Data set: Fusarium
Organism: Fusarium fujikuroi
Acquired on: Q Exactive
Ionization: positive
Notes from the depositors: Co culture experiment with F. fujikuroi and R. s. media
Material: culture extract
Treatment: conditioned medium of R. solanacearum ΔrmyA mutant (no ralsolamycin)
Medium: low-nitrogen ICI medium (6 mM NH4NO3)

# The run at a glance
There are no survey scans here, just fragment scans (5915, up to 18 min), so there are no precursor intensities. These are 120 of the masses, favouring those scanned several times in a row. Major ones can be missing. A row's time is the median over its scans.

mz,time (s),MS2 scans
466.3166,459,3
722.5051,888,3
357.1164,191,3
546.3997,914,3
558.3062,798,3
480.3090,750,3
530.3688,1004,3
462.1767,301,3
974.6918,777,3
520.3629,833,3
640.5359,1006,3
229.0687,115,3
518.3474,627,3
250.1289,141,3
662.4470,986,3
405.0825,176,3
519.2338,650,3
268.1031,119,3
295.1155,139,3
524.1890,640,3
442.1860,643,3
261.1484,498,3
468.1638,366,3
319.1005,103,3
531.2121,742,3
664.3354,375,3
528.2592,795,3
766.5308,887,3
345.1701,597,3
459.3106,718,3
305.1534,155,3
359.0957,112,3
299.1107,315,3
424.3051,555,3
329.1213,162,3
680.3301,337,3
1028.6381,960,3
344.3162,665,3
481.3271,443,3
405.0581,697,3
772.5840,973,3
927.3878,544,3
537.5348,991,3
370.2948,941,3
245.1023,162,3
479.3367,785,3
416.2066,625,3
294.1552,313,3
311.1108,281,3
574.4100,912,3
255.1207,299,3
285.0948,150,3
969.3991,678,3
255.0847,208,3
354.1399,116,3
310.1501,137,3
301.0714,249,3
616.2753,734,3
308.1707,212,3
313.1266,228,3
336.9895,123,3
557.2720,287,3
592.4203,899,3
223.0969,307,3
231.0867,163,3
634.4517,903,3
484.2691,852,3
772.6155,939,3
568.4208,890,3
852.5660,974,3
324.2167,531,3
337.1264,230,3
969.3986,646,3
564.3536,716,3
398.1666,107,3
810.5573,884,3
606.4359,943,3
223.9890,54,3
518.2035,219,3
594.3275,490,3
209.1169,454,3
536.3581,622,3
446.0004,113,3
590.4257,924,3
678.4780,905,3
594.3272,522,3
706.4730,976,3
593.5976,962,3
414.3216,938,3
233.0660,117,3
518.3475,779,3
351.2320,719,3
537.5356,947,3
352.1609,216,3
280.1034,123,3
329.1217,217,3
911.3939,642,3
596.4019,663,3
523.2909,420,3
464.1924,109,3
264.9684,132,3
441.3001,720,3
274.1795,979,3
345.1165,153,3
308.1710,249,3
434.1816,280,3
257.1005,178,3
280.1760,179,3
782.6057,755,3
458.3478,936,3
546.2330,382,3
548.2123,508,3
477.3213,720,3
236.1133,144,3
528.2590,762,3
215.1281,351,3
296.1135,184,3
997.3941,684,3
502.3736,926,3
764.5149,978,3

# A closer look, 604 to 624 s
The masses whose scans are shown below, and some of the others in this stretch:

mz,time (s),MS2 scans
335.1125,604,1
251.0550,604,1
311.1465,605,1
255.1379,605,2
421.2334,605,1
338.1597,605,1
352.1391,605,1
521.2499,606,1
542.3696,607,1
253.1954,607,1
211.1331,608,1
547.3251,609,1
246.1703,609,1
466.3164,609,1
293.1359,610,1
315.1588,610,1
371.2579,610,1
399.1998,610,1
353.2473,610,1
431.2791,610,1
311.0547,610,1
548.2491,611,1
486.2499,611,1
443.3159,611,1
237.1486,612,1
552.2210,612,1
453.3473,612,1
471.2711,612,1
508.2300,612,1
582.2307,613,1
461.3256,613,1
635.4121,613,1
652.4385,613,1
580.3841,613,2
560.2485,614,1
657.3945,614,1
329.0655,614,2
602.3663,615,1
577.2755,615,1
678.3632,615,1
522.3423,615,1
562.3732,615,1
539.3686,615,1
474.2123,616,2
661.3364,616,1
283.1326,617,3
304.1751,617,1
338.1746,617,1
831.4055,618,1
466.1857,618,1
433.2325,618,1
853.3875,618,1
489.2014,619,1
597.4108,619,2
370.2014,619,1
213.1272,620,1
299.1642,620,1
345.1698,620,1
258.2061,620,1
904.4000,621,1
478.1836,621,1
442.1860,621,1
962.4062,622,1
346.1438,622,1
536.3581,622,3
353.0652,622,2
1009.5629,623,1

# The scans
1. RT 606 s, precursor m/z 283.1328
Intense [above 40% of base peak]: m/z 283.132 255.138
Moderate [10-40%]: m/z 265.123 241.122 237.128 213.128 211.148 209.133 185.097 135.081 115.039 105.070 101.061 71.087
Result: Precursor loses H2O to 265.123, C2H2O to 241.122, CH2O2 to 237.128, C2H2O3 to 209.133. Small ions: 135.081 C9H11O+, 115.039 C5H7O3+, 105.070 C8H9+, 101.061 C5H9O2+.

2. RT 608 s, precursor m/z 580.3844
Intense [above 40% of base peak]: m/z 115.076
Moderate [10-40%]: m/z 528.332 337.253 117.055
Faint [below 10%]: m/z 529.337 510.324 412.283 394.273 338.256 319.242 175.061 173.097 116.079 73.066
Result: C32H54NO8+; most likely C32H53NO8 as [M+H]+. No structure assigned. A better scan would help confirm this.
Peaks:
  73.066 C4H9O+
  115.076 C6H11O2+
  117.055 C5H9O3+
  173.097 C12H13O+
  175.061 C7H11O5+
  510.324 C31H44NO5+
  528.332 C31H46NO6+

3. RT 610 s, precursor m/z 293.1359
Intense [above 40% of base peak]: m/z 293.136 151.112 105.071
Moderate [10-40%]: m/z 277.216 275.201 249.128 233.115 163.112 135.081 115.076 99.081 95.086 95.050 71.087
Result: C14H22NaO5+; most likely C14H22O5 as [M+Na]+. No structure assigned.
Peaks:
  71.087 C5H11+
  95.050 C6H7O+
  95.086 C7H11+
  99.081 C6H11O+
  105.071 C8H9+
  115.076 C6H11O2+
  135.081 C9H11O+
  151.112 C10H15O+
  163.112 C11H15O+
  233.115 C12H18NaO3+ (C2H4O2 lost)
  293.136 precursor

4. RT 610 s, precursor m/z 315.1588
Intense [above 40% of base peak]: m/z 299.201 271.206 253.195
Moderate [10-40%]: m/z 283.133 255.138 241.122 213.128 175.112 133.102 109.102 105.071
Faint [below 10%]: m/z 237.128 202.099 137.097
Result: The ion is C19H23O4+. Much of the strong signal is not assigned to this ion.

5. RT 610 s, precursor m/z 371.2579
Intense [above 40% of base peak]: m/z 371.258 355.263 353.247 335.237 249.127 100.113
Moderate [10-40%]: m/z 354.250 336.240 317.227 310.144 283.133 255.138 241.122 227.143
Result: C24H35O3+; most likely C24H38O5 as [M+H-2H2O]+. No structure assigned. Likely class: Steroids and steroid derivatives.
Candidates for C24H38O5 [M+H-2H2O]+, with the chance of each:
  7-Ketodeoxycholic acid, CC(CCC(=O)O)C1CCC2C3C(=O)CC4CC(O)CCC4(C)C3CC(O)C12C (0.12)
  none of these (0.88)
Peaks:
  227.143 C16H19O+
  241.122 C16H17O2+
  255.138 C17H19O2+
  317.227 C24H29+ (3 H2O lost)
  335.237 C24H31O+ (2 H2O lost)
  353.247 C24H33O2+ (H2O lost)
  371.258 precursor

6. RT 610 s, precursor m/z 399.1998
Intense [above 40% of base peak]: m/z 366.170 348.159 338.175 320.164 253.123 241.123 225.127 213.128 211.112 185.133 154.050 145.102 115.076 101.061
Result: Reads as calcium adduct ion (CaC15H34N3O5Na+).

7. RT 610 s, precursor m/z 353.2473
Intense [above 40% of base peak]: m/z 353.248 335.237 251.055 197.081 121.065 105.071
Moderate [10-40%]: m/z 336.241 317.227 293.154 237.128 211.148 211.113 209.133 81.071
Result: C24H33O2+; most likely C24H36O4 as [M+H-2H2O]+. No structure assigned.
Peaks:
  81.071 C6H9+
  105.071 C8H9+
  121.065 C8H9O+
  209.133 C16H17+
  211.113 C15H15O+
  211.148 C16H19+
  237.128 C17H17O+
  317.227 C24H29+ (2 H2O lost)
  335.237 C24H31O+ (H2O lost)
  353.248 precursor

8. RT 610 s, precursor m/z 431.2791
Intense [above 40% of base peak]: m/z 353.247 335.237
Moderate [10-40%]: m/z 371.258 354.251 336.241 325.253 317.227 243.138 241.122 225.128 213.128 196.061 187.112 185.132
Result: Ion formula probably C26H39O5+.
Peaks:
  185.132 C14H17+
  187.112 C13H15O+
  213.128 C15H17O+
  225.128 C16H17O+
  241.122 C16H17O2+
  243.138 C16H19O2+
  317.227 C24H29+
  325.253 C23H33O+
  335.237 C24H31O+
  353.247 C24H33O2+ (C2H6O3 lost)
  371.258 C24H35O3+ (C2H4O2 lost)

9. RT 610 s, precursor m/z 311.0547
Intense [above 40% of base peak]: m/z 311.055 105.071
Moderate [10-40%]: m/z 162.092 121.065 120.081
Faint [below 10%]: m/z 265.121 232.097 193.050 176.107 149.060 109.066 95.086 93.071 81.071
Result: Small ions: 121.065 C8H9O+, 120.081 C8H10N+, 109.066 C7H9O+, 105.071 C8H9+.

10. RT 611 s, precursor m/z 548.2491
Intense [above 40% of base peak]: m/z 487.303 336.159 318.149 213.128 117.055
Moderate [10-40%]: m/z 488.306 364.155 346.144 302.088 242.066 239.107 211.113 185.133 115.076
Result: Small ions: 117.055 C5H9O3+, 115.076 C6H11O2+.

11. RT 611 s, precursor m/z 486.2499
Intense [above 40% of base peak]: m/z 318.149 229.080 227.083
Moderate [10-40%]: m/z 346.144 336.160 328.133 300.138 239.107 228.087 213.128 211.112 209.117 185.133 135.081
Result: Small ions: 135.081 C9H11O+.

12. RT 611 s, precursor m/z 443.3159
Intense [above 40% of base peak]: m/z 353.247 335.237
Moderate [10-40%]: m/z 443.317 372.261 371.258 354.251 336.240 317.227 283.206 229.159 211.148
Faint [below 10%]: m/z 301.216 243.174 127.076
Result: Ion formula probably C28H43O4+.
Peaks:
  127.076 C7H11O2+
  211.148 C16H19+
  229.159 C16H21O+
  283.206 C20H27O+
  301.216 C20H29O2+
  353.247 C24H33O2+ (C4H10O2 lost)
  371.258 C24H35O3+ (C4H8O lost)
  443.317 precursor

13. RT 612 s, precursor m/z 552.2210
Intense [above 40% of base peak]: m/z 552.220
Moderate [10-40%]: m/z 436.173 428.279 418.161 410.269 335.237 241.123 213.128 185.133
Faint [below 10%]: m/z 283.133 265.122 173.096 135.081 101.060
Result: Small ions: 135.081 C9H11O+, 101.060 C5H9O2+.

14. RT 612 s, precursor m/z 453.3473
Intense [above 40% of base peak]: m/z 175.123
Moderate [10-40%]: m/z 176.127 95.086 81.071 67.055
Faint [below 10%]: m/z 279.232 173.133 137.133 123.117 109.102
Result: Ion formula probably C29H45N2O2+.
Peaks:
  67.055 C5H7+
  81.071 C6H9+
  95.086 C7H11+
  109.102 C8H13+
  123.117 C9H15+
  137.133 C10H17+
  173.133 C13H17+
  175.123 C11H15N2+
  279.232 C18H31O2+

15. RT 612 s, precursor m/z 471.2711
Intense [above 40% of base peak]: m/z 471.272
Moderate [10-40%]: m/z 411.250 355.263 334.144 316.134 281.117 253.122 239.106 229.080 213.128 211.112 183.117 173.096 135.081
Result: Ion formula probably C26H40NaO6+.
Peaks:
  135.081 C9H11O+
  173.096 C12H13O+
  183.117 C14H15+
  211.112 C15H15O+
  213.128 C15H17O+
  239.106 C16H15O2+
  253.122 C17H17O2+
  281.117 C16H18NaO3+
  355.263 C22H36NaO2+
  471.272 precursor

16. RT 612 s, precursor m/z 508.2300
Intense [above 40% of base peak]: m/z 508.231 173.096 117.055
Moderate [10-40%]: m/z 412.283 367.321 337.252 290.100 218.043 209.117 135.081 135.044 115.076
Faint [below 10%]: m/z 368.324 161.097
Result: Small ions: 135.081 C9H11O+, 117.055 C5H9O3+, 115.076 C6H11O2+.

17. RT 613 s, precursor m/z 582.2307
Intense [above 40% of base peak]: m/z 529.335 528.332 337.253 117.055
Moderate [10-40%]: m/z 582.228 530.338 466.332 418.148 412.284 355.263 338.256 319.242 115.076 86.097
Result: The ion is C29H37NNaO10+. This ion alone may not settle the call.

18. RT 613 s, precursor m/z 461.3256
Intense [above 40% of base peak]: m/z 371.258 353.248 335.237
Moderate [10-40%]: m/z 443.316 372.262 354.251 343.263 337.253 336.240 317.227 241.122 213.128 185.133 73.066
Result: The ion is C28H45O5+. Much of the strong signal is not assigned to this ion.

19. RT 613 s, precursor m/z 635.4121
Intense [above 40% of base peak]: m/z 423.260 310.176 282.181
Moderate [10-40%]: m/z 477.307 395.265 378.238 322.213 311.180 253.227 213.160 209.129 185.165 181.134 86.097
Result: C32H55N6O7+; most likely C32H54N6O7 as [M+H]+. No structure assigned.
Peaks:
  86.097 C5H12N+
  181.134 C10H17N2O+
  185.165 C10H21N2O+
  209.129 C11H17N2O2+
  213.160 C11H21N2O2+
  282.181 C14H24N3O3+
  310.176 C15H24N3O4+
  395.265 C20H35N4O4+
  423.260 C21H35N4O5+
  477.307 C20H41N6O7+

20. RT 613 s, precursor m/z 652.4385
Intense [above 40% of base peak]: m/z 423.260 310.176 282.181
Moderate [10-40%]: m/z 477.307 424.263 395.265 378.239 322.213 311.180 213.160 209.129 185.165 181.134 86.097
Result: Elutes with scan 19, and together they fit one molecule, C32H54N6O7, as [M+H]+ there and [M+NH4]+ here. So this ion is probably C32H58N7O7+.
Peaks:
  86.097 C5H12N+
  181.134 C10H17N2O+
  185.165 C10H21N2O+
  209.129 C11H17N2O2+
  213.160 C11H21N2O2+
  423.260 C19H33N7O4+•
  477.307 C20H41N6O7+

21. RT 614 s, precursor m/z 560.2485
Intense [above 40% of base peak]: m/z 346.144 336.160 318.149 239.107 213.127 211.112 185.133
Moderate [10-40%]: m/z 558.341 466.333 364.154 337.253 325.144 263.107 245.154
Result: C29H38NO10+; most likely C29H37NO10 as [M+H]+. No structure assigned.
Peaks:
  185.133 C14H17+
  211.112 C15H15O+
  213.127 C15H17O+
  239.107 C16H15O2+
  245.154 C16H21O2+
  263.107 C18H15O2+
  318.149 C21H20NO2+
  325.144 C20H21O4+
  336.160 C21H22NO3+
  337.253 C24H33O+
  346.144 C19H22O6+•
  364.154 C22H22NO4+

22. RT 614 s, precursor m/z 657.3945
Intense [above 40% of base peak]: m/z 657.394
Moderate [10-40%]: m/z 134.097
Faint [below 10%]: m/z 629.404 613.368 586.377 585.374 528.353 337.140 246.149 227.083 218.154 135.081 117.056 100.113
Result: Comes out with scan 19, and the two masses fit one molecule, C32H54N6O7, as [M+H]+ there and [M+Na]+ here. So this ion is probably C32H54N6NaO7+.
Peaks:
  100.113 C6H14N+
  117.056 C5H9O3+
  134.097 C9H12N+
  135.081 C9H11O+
  218.154 C14H20NO+
  528.353 C27H47N5NaO4+
  585.374 C29H50N6NaO5+ (C3H4O2 lost)
  629.404 C31H54N6NaO6+ (CO lost)
  657.394 precursor

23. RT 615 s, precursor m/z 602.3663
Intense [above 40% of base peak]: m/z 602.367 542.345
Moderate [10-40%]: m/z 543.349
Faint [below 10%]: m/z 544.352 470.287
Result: Comes out with scan 2, and the two masses fit one molecule, C32H53NO8, as [M+H]+ there and [M+Na]+ here. So this ion is probably C32H53NNaO8+.
Peaks:
  542.345 C30H49NNaO6+ (C2H4O2 lost)
  602.367 precursor

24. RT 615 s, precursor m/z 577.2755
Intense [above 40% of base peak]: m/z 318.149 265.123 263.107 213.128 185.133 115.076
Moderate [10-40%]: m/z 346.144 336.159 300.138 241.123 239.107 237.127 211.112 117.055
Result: Comes out with scan 21, and together they fit one molecule, C29H37NO10, as [M+H]+ there and [M+NH4]+ here. That would make the ion C29H41N2O10+.
Peaks:
  115.076 C6H11O2+
  117.055 C5H9O3+
  185.133 C14H17+
  211.112 C15H15O+
  213.128 C15H17O+
  237.127 C17H17O+
  239.107 C16H15O2+
  241.123 C16H17O2+
  263.107 C18H15O2+
  265.123 C18H17O2+
  300.138 C21H18NO+
  336.159 C21H22NO3+
  346.144 C19H22O6+•

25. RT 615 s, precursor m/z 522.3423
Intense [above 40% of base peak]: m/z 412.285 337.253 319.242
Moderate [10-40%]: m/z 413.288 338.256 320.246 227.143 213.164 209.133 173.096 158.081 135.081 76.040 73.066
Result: C29H48NO7+; most likely C29H47NO7 as [M+H]+. No structure assigned. Likely class: Steroids and steroid derivatives.
Peaks:
  73.066 C4H9O+
  76.040 C2H6NO2+
  135.081 C9H11O+
  158.081 C7H12NO3+
  173.096 C12H13O+
  209.133 C16H17+
  213.164 C16H21+
  227.143 C16H19O+
  412.285 C26H38NO3+

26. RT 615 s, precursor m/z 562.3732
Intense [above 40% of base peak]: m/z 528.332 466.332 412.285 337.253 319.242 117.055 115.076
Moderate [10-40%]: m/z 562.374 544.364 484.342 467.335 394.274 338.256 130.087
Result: Appears at about the same time as scan 2, and together they fit one molecule, C32H53NO8, as [M+H]+ there and [M+H-H2O]+ here. The ion is then C32H52NO7+.
Peaks:
  115.076 C6H11O2+
  117.055 C5H9O3+
  130.087 C6H12NO2+
  337.253 C24H33O+
  394.274 C23H38O5+•
  412.285 C26H38NO3+
  466.332 C30H44NO3+
  484.342 C30H46NO4+ (C2H6O3 lost)
  528.332 C31H46NO6+
  544.364 C32H50NO6+ (H2O lost)
  562.374 precursor

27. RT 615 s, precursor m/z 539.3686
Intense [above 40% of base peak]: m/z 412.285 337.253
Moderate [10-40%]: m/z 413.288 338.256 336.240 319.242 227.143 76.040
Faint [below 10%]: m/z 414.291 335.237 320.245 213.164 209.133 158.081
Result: C29H51N2O7+; most likely C29H47NO7 as [M+NH4]+. No structure assigned. Likely class: Steroids and steroid derivatives.
Peaks:
  76.040 C2H6NO2+
  158.081 C7H12NO3+
  209.133 C16H17+
  213.164 C16H21+
  227.143 C16H19O+
  336.240 C16H34NO6+
  412.285 C26H38NO3+

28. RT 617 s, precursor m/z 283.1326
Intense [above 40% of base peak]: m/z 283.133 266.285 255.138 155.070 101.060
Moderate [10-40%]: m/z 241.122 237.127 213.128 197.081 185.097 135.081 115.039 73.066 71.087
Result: The ion is C18H19O3+.
Peaks:
  71.087 C5H11+
  73.066 C4H9O+
  101.060 C5H9O2+
  115.039 C5H7O3+
  135.081 C9H11O+
  155.070 C8H11O3+
  185.097 C13H13O+ (C5H6O2 lost)
  213.128 C15H17O+ (C3H2O2 lost)
  237.127 C17H17O+ (CH2O2 lost)
  283.133 precursor

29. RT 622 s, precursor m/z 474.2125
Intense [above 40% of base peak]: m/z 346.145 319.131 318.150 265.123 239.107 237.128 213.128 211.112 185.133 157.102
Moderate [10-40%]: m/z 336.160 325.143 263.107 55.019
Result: Reads as calcium adduct ion (CaC16H39N4O7Cl+).

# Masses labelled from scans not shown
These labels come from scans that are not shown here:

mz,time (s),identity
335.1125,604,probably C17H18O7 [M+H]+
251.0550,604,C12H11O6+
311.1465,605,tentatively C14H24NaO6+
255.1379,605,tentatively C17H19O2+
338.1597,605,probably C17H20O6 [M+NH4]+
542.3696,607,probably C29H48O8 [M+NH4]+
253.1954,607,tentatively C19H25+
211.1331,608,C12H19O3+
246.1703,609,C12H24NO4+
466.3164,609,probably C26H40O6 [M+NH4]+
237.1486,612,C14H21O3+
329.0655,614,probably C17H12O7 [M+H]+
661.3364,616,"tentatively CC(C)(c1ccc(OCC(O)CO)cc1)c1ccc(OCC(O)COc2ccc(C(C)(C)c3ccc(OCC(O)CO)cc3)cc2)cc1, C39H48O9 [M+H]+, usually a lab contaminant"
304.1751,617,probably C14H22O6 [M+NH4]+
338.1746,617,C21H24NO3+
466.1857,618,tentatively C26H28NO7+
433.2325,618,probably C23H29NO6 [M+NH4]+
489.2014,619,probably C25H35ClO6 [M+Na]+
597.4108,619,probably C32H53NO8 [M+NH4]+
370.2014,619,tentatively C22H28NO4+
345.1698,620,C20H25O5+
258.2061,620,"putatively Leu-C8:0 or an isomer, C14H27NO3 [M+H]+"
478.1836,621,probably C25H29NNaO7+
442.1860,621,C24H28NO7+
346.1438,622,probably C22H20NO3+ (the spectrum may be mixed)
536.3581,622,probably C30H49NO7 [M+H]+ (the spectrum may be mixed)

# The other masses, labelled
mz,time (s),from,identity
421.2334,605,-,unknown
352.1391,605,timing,probably [M+NH4]+ of the molecule that gives 335.1125 (C17H18O7)
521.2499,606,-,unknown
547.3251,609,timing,probably [M+Na]+ of the molecule that gives 542.3696 (C29H48O8)
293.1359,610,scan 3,probably C14H22O5 [M+Na]+
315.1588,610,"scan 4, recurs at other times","probably C19H23O4+ (the spectrum may be mixed) (perhaps background, or a peak's tail)"
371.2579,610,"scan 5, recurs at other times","probably C24H38O5 [M+H-2H2O]+ (perhaps background, or a peak's tail)"
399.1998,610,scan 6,probably a calcium adduct ion
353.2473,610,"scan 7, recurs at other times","probably C24H36O4 [M+H-2H2O]+ (perhaps background, or a peak's tail)"
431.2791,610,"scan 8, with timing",probably [M+H-H2O]+ of the molecule that gives 466.3164 (C26H40O6)
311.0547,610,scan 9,unknown
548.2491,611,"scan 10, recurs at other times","unknown (perhaps background, or a peak's tail)"
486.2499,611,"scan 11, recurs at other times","unknown (perhaps background, or a peak's tail)"
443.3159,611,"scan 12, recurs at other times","tentatively C28H43O4+ (perhaps background, or a peak's tail)"
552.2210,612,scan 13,unknown
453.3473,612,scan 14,tentatively C29H45N2O2+
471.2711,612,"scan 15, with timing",probably [M+Na]+ of the molecule that gives 466.3164 (C26H40O6)
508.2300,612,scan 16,unknown
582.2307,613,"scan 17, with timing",probably [M+Na]+ of the molecule that gives 560.2485 (C29H37NO10)
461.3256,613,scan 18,probably C28H45O5+ (the spectrum may be mixed)
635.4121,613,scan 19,probably C32H54N6O7 [M+H]+
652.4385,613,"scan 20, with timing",probably [M+NH4]+ of the molecule that gives 635.4121 (C32H54N6O7)
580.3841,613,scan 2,probably C32H53NO8 [M+H]+
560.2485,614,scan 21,probably C29H37NO10 [M+H]+
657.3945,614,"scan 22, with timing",probably [M+Na]+ of the molecule that gives 635.4121 (C32H54N6O7)
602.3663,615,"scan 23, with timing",probably [M+Na]+ of the molecule that gives 580.3841 (C32H53NO8)
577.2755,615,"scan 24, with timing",probably [M+NH4]+ of the molecule that gives 560.2485 (C29H37NO10)
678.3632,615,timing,"probably [M+NH4]+ of the molecule that gives 661.3364 (C39H48O9), usually a lab contaminant"
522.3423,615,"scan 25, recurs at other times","probably C29H47NO7 [M+H]+ (perhaps background, or a peak's tail)"
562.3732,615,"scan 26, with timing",probably [M+H-H2O]+ of the molecule that gives 580.3841 (C32H53NO8)
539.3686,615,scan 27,probably C29H47NO7 [M+NH4]+
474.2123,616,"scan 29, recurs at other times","probably a calcium adduct ion (perhaps background, or a peak's tail)"
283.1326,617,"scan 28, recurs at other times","C18H19O3+ (perhaps background, or a peak's tail)"
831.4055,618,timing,probably [2M+H]+ of the molecule that gives 433.2325 (C23H29NO6)
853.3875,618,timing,probably [2M+Na]+ of the molecule that gives 433.2325 (C23H29NO6)
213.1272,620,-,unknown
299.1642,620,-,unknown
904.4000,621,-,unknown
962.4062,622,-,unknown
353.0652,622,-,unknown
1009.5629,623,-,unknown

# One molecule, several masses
- At 604 s, 2 masses probably come from one molecule, C17H18O7: 335.1125 [M+H]+ and 352.1391 [M+NH4]+.
- At 607 s, 2 masses probably come from one molecule, C29H48O8: 542.3696 [M+NH4]+ and 547.3251 [M+Na]+.
- At 609 s, 3 masses probably come from one molecule, C26H40O6: 466.3164 [M+NH4]+, 471.2711 [M+Na]+ and 431.2791 [M+H-H2O]+.
- At 613 s, 3 masses probably come from one molecule, C32H54N6O7: 635.4121 [M+H]+, 657.3945 [M+Na]+ and 652.4385 [M+NH4]+.
- At 613 s, 3 masses probably come from one molecule, C32H53NO8: 580.3841 [M+H]+, 602.3663 [M+Na]+ and 562.3732 [M+H-H2O]+.
- At 614 s, 3 masses probably come from one molecule, C29H37NO10: 560.2485 [M+H]+, 582.2307 [M+Na]+ and 577.2755 [M+NH4]+.
- At 616 s, 2 masses probably come from one molecule, tentatively CC(C)(c1ccc(OCC(O)CO)cc1)c1ccc(OCC(O)COc2ccc(C(C)(C)c3ccc(OCC(O)CO)cc3)cc2)cc1 (C39H48O9), usually a lab contaminant: 661.3364 [M+H]+ and 678.3632 [M+NH4]+.
- At 618 s, 3 masses probably come from one molecule, C23H29NO6: 433.2325 [M+NH4]+, 831.4055 [2M+H]+ and 853.3875 [2M+Na]+.